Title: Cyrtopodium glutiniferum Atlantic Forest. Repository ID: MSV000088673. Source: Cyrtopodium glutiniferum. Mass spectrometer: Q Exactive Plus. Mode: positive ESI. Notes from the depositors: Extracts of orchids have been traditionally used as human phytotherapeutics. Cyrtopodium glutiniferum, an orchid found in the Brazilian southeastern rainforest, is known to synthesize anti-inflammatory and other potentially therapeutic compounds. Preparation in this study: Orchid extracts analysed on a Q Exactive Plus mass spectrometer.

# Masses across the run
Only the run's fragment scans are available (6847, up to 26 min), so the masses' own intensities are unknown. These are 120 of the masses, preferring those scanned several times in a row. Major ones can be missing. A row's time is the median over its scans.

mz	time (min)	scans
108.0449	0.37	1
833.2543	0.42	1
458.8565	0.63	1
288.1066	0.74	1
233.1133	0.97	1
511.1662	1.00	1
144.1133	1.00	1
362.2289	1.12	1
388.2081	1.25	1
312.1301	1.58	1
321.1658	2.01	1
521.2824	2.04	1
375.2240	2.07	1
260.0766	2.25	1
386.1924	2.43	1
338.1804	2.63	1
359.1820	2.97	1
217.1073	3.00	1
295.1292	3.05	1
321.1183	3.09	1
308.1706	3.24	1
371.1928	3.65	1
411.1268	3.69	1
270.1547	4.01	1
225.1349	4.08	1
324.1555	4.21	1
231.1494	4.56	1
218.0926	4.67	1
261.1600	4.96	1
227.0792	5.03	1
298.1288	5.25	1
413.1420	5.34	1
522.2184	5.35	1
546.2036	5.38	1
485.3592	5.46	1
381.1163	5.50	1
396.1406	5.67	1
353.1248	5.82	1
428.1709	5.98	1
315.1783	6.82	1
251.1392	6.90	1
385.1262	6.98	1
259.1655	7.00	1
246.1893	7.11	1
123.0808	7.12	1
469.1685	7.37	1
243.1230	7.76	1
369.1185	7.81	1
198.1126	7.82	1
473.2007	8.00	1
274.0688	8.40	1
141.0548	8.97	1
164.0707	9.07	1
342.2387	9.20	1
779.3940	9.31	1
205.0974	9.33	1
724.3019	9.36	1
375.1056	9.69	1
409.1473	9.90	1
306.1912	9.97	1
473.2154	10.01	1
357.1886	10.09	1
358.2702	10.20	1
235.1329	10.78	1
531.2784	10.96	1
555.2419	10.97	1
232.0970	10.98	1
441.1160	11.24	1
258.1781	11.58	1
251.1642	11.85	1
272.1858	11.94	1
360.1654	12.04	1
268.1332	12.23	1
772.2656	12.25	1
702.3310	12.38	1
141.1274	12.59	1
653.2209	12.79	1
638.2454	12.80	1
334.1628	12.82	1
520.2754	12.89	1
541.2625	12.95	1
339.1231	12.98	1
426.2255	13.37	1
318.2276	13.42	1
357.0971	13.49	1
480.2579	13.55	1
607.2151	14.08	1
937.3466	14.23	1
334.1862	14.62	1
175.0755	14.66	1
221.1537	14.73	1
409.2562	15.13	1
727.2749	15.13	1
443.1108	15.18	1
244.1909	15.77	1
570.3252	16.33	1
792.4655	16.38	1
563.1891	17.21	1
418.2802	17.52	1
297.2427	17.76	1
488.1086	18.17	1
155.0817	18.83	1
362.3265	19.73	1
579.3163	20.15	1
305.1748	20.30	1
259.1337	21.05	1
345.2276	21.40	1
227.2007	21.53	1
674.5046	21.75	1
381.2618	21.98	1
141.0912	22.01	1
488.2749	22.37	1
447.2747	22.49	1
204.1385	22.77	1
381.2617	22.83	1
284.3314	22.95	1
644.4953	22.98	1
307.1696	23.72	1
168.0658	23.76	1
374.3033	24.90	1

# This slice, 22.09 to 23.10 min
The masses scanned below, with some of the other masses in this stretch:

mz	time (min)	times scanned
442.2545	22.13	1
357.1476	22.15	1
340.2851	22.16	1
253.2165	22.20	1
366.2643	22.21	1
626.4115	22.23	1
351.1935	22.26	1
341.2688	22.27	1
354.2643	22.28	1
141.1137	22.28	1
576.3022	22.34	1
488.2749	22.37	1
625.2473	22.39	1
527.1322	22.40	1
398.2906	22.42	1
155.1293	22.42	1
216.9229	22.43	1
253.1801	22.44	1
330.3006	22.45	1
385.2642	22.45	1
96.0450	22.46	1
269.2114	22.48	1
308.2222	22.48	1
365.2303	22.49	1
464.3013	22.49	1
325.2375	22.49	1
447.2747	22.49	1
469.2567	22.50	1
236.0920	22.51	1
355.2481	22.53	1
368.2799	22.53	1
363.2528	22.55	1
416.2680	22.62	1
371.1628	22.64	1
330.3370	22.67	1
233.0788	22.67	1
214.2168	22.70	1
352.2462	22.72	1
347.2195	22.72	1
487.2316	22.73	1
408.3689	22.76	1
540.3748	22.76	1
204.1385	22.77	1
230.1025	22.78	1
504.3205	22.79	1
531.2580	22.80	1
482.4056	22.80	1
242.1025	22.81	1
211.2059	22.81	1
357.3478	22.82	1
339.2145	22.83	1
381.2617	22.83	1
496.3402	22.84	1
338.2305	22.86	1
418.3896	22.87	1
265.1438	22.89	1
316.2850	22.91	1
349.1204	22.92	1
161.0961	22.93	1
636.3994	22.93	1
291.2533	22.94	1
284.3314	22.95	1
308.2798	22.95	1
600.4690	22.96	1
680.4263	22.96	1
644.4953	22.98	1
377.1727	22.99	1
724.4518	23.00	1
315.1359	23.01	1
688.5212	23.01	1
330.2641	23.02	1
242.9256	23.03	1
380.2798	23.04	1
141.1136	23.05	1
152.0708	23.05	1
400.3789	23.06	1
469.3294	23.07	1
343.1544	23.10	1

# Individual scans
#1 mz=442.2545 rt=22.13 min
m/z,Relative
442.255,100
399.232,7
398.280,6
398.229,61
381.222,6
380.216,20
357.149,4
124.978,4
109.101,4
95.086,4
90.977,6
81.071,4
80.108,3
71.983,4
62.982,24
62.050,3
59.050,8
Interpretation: Low-mass fragments fit 95.086 C7H11+, 81.071 C6H9+.

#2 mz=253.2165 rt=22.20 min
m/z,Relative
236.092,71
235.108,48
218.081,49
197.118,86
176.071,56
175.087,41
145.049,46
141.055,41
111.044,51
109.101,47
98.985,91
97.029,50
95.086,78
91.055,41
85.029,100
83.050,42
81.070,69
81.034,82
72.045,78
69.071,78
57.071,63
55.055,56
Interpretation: Low-mass fragments fit 111.044 C6H7O2+, 109.101 C8H13+, 97.029 C5H5O2+, 95.086 C7H11+, 85.029 C4H5O2+, 83.050 C5H7O+, 81.070 C6H9+, 81.034 C5H5O+.

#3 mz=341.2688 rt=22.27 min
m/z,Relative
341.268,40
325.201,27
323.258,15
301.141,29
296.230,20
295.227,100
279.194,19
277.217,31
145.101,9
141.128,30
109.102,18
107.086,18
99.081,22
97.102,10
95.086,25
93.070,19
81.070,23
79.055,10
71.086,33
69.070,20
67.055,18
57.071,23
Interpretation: Ion C20H37O4+, likely [M+H]+ of C20H36O4; structure open.
Peak assignments: 57.071 C4H9+ | 67.055 C5H7+ | 69.070 C5H9+ | 71.086 C5H11+ | 79.055 C6H7+ | 81.070 C6H9+ | 93.070 C7H9+ | 95.086 C7H11+ | 97.102 C7H13+ | 99.081 C6H11O+ | 107.086 C8H11+ | 109.102 C8H13+ | 141.128 C9H17O+ | 145.101 C11H13+ | 277.217 C18H29O2+ | 341.268 precursor

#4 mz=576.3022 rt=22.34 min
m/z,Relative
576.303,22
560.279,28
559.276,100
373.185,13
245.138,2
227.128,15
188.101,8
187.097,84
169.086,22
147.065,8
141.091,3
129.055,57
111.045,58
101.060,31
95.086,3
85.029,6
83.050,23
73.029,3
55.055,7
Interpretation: Ion C27H46NO12+, likely [M+NH4]+ of C27H42O12; structure open.
Peak assignments: 55.055 C4H7+ | 83.050 C5H7O+ | 85.029 C4H5O2+ | 101.060 C5H9O2+ | 111.045 C6H7O2+ | 129.055 C6H9O3+ | 147.065 C6H11O4+ | 169.086 C9H13O3+ | 187.097 C9H15O4+ | 227.128 C12H19O4+ | 559.276 C27H43O12+ loss of NH3 | 576.303 precursor

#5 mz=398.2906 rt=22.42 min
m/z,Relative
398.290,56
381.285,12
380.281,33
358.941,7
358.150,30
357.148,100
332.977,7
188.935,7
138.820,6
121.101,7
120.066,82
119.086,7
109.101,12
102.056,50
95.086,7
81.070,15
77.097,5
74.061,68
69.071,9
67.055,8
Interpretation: Ion C22H40NO5+, likely [M+H]+ of C22H39NO5; structure open. Class: Carboxylic acids and derivatives.
Peak assignments: 67.055 C5H7+ | 69.071 C5H9+ | 74.061 C3H8NO+ | 81.070 C6H9+ | 95.086 C7H11+ | 102.056 C4H8NO2+ | 109.101 C8H13+ | 119.086 C9H11+ | 120.066 C4H10NO3+ | 121.101 C9H13+ | 380.281 C22H38NO4+ loss of H2O | 398.290 precursor

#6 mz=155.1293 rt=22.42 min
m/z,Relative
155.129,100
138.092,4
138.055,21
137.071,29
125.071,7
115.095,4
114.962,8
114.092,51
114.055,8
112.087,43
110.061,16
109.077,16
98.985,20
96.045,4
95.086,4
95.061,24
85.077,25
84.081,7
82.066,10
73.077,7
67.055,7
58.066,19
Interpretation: Ion C7H15N4+, likely [M+H]+ of C7H14N4; structure open.

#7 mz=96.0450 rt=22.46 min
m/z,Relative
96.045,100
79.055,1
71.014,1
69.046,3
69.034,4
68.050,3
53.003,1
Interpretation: Precursor loses HCN to 69.034, CO to 68.050.

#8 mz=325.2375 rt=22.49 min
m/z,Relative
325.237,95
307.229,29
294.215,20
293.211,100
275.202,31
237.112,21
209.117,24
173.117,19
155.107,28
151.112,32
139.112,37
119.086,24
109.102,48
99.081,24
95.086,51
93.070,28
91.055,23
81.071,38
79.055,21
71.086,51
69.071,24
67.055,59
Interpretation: Tentatively the lipid FA 18:3;O2 methyl ester (C19H32O4, [M+H]+).
Peak assignments: 67.055 C5H7+ | 69.071 C5H9+ | 71.086 C5H11+ | 79.055 C6H7+ | 81.071 C6H9+ | 91.055 C7H7+ | 93.070 C7H9+ | 95.086 C7H11+ | 99.081 C6H11O+ | 109.102 C8H13+ | 119.086 C9H11+ | 139.112 C9H15O+ | 151.112 C10H15O+ | 155.107 C9H15O2+ | 173.117 C9H17O3+ | 209.117 C12H17O3+ | 275.202 C18H27O2+ | 293.211 C18H29O3+ loss of CH4O | 307.229 C19H31O3+ loss of H2O | 325.237 precursor

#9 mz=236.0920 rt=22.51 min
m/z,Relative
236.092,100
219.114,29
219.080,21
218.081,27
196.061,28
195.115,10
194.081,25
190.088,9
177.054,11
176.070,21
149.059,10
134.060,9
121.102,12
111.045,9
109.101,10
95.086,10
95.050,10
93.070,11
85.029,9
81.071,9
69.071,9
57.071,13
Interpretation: The ion is C12H14NO4+.
Peak assignments: 57.071 C4H9+ | 69.071 C5H9+ | 81.071 C6H9+ | 85.029 C4H5O2+ | 93.070 C7H9+ | 95.050 C6H7O+ | 95.086 C7H11+ | 111.045 C6H7O2+ | 121.102 C9H13+ | 134.060 C8H8NO+ | 176.070 C10H10NO2+ loss of C2H4O2 | 190.088 C11H12NO2+ loss of CH2O2 | 194.081 C10H12NO3+ loss of C2H2O | 196.061 C9H10NO4+ loss of C3H4 | 218.081 C12H12NO3+ loss of H2O | 236.092 precursor

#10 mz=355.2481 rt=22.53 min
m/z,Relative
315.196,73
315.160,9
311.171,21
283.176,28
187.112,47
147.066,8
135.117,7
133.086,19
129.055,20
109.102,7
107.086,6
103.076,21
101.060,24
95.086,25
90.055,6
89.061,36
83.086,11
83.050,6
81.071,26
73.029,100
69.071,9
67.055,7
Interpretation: Ion formula probably C20H35O5+.
Peak assignments: 67.055 C5H7+ | 69.071 C5H9+ | 73.029 C3H5O2+ | 81.071 C6H9+ | 83.050 C5H7O+ | 83.086 C6H11+ | 95.086 C7H11+ | 101.060 C5H9O2+ | 103.076 C5H11O2+ | 107.086 C8H11+ | 109.102 C8H13+ | 129.055 C6H9O3+ | 135.117 C10H15+ | 147.066 C6H11O4+ | 187.112 C13H15O+

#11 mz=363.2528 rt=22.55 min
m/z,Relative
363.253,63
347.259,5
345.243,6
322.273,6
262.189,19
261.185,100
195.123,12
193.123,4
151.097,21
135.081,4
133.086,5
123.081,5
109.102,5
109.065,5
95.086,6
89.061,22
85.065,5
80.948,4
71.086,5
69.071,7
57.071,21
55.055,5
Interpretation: Ion formula probably C22H35O4+.
Peak assignments: 55.055 C4H7+ | 57.071 C4H9+ | 69.071 C5H9+ | 71.086 C5H11+ | 85.065 C5H9O+ | 95.086 C7H11+ | 109.065 C7H9O+ | 109.102 C8H13+ | 123.081 C8H11O+ | 151.097 C6H15O4+ | 193.123 C12H17O2+ | 261.185 C17H25O2+ | 363.253 precursor

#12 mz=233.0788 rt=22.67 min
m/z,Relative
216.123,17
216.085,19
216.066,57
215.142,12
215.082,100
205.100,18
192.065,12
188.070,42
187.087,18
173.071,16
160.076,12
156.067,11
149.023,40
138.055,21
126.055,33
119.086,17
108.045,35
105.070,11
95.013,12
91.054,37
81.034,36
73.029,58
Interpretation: Low-mass fragments fit 173.071 C10H9N2O+, 126.055 C6H8NO2+, 119.086 C9H11+, 108.045 C6H6NO+, 105.070 C8H9+, 95.013 C5H3O2+, 91.054 C7H7+, 81.034 C5H5O+, 73.029 C3H5O2+.

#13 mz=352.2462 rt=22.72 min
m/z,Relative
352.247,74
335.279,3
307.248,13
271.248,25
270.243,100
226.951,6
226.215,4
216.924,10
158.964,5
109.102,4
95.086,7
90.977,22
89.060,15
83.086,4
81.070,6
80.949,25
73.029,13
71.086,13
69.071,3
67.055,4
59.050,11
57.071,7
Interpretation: Ion formula probably C18H35NNaO4+. Another ion of the same compound would help confirm this.
Peak assignments: 57.071 C4H9+ | 59.050 C3H7O+ | 71.086 C5H11+ | 73.029 C3H5O2+ | 81.070 C6H9+ | 95.086 C7H11+ | 109.102 C8H13+ | 270.243 C16H32NO2+ loss of C2H3NaO2 | 352.247 precursor

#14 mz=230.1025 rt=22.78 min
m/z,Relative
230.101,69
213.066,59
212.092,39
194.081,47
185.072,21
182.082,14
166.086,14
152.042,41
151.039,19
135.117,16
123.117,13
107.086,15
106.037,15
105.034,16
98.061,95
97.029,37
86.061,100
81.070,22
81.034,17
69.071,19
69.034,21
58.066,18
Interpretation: Precursor loses H2O to 212.092, 2 H2O to 194.081, CH2O2 + H2O to 166.086, C5H8O4 to 98.061. Low-mass fragments fit 98.061 C5H8NO+, 97.029 C5H5O2+, 86.061 C4H8NO+, 81.070 C6H9+, 81.034 C5H5O+, 69.071 C5H9+, 69.034 C4H5O+, 58.066 C3H8N+.

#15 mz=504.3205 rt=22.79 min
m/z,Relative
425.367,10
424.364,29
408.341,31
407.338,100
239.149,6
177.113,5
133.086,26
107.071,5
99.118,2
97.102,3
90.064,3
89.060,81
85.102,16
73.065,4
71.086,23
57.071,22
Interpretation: [M+NH4]+ of C22H46O9S; probably C12-alkyl-5-ethoxy-sulfate, CCCCCCCCCCCCOCCOCCOCCOCCOCCOS(=O)(=O)O or a near isomer. Class: Organic sulfuric acids and derivatives.
Peak assignments: 57.071 C4H9+ | 71.086 C5H11+ | 85.102 C6H13+ | 89.060 C4H9O2+ | 107.071 C4H11O3+ | 133.086 C6H13O3+ | 177.113 C8H17O4+ | 239.149 C10H23O6+ | 407.338 C22H47O6+ loss of H3NO3S

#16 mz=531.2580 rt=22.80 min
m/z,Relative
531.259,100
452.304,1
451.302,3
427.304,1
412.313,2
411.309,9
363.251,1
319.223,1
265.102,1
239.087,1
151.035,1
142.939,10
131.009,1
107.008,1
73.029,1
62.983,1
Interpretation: Elutes with scan 15, and together they fit one molecule, C22H46O9S, as [M+NH4]+ there and [M+2Na-H]+ here. From this scan alone: Precursor loses SO3 to 451.302. Low-mass fragments fit 73.029 C3H5O2+.

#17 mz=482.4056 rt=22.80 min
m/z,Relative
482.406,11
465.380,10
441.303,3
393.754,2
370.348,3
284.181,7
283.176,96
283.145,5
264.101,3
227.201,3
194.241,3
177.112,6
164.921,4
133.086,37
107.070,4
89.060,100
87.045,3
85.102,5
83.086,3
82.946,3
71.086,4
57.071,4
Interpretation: Ion C25H56NO7+, likely [M+NH4]+ of C25H52O7; structure open. Class: Organooxygen compounds.
Peak assignments: 57.071 C4H9+ | 71.086 C5H11+ | 85.102 C6H13+ | 283.176 C12H27O7+ | 465.380 C25H53O7+ loss of NH3 | 482.406 precursor
Candidates for C25H52O7 [M+NH4]+, with the chance of each: 0.28 CCCCCCCCCCCCCOCCOCCOCCOCCOCCOCCO | 0.06 CCCCCCCCCCCC(C)OCCOCCOCCOCCOCCOCCO (in silico) | 0.66 none of these

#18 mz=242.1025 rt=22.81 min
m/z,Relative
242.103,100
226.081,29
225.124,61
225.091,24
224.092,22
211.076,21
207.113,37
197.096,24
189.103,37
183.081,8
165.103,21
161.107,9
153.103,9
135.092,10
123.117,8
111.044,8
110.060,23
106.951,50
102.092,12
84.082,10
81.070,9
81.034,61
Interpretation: Ion formula probably C11H16NO5+. This spectrum alone may not be enough to confirm it. Some main peaks are unassigned, so the spectrum may be mixed.

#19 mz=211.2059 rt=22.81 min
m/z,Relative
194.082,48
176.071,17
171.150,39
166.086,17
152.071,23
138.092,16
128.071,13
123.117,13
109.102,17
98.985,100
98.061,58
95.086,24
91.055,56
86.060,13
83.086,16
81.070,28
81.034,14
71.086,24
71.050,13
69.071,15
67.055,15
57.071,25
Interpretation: Ion formula probably C14H27O+. This spectrum alone may not be enough to confirm it. Some main peaks are unassigned, so the spectrum may be mixed.

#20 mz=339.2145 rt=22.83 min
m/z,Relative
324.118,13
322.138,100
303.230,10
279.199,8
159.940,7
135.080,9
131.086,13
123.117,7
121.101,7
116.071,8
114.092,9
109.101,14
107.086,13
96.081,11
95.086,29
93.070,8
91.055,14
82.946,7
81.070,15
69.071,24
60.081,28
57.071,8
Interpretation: Low-mass fragments fit 123.117 C9H15+, 121.101 C9H13+, 116.071 C5H10NO2+, 114.092 C6H12NO+, 109.101 C8H13+, 107.086 C8H11+, 96.081 C6H10N+, 95.086 C7H11+, 93.070 C7H9+, 91.055 C7H7+, 81.070 C6H9+, 60.081 C3H10N+.

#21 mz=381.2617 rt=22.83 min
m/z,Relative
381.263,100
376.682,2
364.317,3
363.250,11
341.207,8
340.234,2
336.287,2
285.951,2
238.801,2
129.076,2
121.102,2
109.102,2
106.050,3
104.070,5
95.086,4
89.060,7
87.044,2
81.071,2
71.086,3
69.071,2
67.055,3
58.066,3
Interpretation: Low-mass fragments fit 121.102 C9H13+, 109.102 C8H13+, 106.050 C3H8NO3+, 95.086 C7H11+, 89.060 C4H9O2+, 87.044 C4H7O2+, 81.071 C6H9+, 69.071 C5H9+, 67.055 C5H7+.

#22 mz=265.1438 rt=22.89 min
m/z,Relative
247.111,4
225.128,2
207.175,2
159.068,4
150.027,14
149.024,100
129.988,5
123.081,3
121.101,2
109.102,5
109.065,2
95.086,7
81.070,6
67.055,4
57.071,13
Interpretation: Ion C15H21O4+, likely [M+H]+ of C15H20O4; structure open. Class: Benzene and substituted derivatives.
Peak assignments: 57.071 C4H9+ | 67.055 C5H7+ | 81.070 C6H9+ | 95.086 C7H11+ | 109.102 C8H13+ | 149.024 C8H5O3+

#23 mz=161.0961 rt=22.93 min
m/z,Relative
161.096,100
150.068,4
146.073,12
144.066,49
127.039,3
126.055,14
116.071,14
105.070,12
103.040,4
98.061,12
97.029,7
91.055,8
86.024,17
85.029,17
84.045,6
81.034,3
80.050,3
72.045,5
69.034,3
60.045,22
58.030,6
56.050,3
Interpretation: The ion is C11H13O+. Possibly formed in the source.

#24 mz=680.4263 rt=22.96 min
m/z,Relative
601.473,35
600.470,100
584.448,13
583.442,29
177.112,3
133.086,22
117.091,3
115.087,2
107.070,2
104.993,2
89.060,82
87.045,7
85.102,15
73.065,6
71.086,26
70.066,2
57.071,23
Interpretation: Ion formula probably C30H66NO13S+. Class: Organic sulfuric acids and derivatives.
Peak assignments: 57.071 C4H9+ | 71.086 C5H11+ | 73.065 C4H9O+ | 85.102 C6H13+ | 87.045 C4H7O2+ | 89.060 C4H9O2+ | 133.086 C6H13O3+ | 583.442 C30H63O10+ loss of H3NO3S

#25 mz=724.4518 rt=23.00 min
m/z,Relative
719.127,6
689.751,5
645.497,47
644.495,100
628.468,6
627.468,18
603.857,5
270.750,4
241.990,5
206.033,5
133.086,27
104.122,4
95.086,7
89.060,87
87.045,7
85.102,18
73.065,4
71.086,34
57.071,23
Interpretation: Low-mass fragments fit 133.086 C6H13O3+, 95.086 C7H11+, 89.060 C4H9O2+, 87.045 C4H7O2+, 85.102 C6H13+.

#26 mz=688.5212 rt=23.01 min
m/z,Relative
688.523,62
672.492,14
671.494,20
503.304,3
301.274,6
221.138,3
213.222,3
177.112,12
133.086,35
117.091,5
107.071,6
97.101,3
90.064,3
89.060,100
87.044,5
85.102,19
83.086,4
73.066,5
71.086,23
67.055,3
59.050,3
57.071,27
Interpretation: [M+NH4]+ of C34H70O12; a weak lead is CCCCCCCCCCCCOCCOCCOCCOCCOCCOCCOCCOCCOCCOCCOCCO or something close to it. Class: Organooxygen compounds.
Peak assignments: 57.071 C4H9+ | 71.086 C5H11+ | 73.066 C4H9O+ | 85.102 C6H13+ | 87.044 C4H7O2+ | 89.060 C4H9O2+ | 107.071 C4H11O3+ | 117.091 C6H13O2+ | 133.086 C6H13O3+ | 177.112 C8H17O4+ | 301.274 C18H37O3+ | 672.492 C33H70NO12+ loss of CH4 | 688.523 precursor

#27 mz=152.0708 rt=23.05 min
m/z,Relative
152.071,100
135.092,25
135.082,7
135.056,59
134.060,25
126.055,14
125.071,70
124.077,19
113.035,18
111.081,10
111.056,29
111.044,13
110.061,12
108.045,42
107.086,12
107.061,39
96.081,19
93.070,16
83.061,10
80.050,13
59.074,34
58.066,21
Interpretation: The ion is C8H10NO2+.

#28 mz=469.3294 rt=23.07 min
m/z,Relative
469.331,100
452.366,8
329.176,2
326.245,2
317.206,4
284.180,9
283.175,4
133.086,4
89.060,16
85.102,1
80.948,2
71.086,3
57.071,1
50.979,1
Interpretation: Ion formula probably C28H46NaO4+. This spectrum alone may not be enough to confirm it.

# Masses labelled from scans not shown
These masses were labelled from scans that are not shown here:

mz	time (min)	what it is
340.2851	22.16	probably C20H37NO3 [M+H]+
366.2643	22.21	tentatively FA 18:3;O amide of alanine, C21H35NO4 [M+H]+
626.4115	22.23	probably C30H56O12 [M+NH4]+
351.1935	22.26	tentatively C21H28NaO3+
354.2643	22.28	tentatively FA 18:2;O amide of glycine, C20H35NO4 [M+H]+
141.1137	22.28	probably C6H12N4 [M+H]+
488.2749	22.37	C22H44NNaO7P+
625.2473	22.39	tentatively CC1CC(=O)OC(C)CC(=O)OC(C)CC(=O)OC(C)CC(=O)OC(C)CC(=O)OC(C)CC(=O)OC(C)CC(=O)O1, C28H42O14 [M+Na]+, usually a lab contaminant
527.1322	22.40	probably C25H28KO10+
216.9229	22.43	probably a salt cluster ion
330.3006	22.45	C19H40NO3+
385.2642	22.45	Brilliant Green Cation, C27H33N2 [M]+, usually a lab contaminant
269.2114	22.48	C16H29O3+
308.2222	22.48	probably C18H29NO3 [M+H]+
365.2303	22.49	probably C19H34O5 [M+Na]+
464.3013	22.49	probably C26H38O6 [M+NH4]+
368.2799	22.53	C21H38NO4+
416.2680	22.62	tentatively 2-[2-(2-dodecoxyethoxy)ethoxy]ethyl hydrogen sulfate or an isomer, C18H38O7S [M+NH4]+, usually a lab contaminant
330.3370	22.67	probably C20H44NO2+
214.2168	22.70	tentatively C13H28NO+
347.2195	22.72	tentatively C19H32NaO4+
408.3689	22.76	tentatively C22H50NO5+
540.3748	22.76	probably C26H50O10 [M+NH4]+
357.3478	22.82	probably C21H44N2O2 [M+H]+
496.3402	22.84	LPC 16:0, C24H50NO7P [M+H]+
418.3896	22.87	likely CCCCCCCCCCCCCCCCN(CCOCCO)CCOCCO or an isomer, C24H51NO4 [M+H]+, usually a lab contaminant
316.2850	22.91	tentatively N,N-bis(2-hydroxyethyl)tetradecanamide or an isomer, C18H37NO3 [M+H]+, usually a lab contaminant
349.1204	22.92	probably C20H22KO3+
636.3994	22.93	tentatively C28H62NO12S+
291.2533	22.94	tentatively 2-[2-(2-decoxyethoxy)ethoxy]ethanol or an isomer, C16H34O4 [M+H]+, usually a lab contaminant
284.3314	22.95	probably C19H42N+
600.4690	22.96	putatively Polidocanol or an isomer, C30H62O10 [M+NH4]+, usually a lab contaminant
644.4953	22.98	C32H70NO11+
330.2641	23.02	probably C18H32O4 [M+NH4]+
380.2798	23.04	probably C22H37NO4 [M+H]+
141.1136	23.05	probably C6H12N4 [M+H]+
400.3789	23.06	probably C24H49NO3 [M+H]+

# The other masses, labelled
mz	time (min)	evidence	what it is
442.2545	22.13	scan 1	unassigned
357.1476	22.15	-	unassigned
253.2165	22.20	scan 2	unassigned
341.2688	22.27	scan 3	probably C20H36O4 [M+H]+
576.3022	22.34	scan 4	probably C27H42O12 [M+NH4]+
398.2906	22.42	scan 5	probably C22H39NO5 [M+H]+
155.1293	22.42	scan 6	probably C7H14N4 [M+H]+
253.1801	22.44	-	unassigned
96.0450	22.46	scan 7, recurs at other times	unassigned (perhaps background, or a peak's tail)
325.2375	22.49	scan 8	tentatively FA 18:3;O2 methyl ester, C19H32O4 [M+H]+
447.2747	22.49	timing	probably [M+H]+ of the molecule that gives 464.3013 (C26H38O6)
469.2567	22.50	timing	probably [M+Na]+ of the molecule that gives 464.3013 (C26H38O6)
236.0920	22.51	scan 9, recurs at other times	C12H14NO4+ (perhaps background, or a peak's tail)
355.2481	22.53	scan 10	tentatively C20H35O5+
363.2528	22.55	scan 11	tentatively C22H35O4+
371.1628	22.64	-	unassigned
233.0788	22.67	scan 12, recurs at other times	unassigned (perhaps background, or a peak's tail)
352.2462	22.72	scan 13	tentatively C18H35NNaO4+
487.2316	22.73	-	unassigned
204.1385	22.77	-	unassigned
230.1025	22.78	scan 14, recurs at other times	unassigned (perhaps background, or a peak's tail)
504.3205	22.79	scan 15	likely C12-alkyl-5-ethoxy-sulfate or an isomer, C22H46O9S [M+NH4]+, usually a lab contaminant
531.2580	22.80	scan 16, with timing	probably [M+2Na-H]+ of the molecule that gives 504.3205 (likely C12-alkyl-5-ethoxy-sulfate or an isomer), usually a lab contaminant
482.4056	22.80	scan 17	probably C25H52O7 [M+NH4]+
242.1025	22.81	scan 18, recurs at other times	tentatively C11H16NO5+ (the spectrum may be mixed) (perhaps background, or a peak's tail)
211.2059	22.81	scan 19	tentatively C14H27O+ (the spectrum may be mixed)
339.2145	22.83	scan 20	unassigned
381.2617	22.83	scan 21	unassigned
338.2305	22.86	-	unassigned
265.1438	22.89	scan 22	probably C15H20O4 [M+H]+
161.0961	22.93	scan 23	probably C11H13O+
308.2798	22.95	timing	probably [M+NH4]+ of the molecule that gives 291.2533 (tentatively 2-[2-(2-decoxyethoxy)ethoxy]ethanol or an isomer), usually a lab contaminant
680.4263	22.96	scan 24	tentatively C30H66NO13S+
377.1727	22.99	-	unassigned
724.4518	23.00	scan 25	unassigned
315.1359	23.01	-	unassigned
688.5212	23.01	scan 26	tentatively CCCCCCCCCCCCOCCOCCOCCOCCOCCOCCOCCOCCOCCOCCOCCO or an isomer, C34H70O12 [M+NH4]+, usually a lab contaminant
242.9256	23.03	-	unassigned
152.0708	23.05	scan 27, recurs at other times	probably C8H10NO2+ (perhaps background, or a peak's tail)
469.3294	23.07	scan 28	tentatively C28H46NaO4+
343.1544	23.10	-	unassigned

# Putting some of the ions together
- At 22.49 min, 3 masses probably come from one molecule, C26H38O6: 464.3013 [M+NH4]+, 447.2747 [M+H]+ and 469.2567 [M+Na]+.
- At 22.79 min, 2 masses probably come from one molecule, likely C12-alkyl-5-ethoxy-sulfate or an isomer (C22H46O9S), usually a lab contaminant: 504.3205 [M+NH4]+ and 531.2580 [M+2Na-H]+.
- At 22.94 min, 2 masses probably come from one molecule, tentatively 2-[2-(2-decoxyethoxy)ethoxy]ethanol or an isomer (C16H34O4), usually a lab contaminant: 291.2533 [M+H]+ and 308.2798 [M+NH4]+.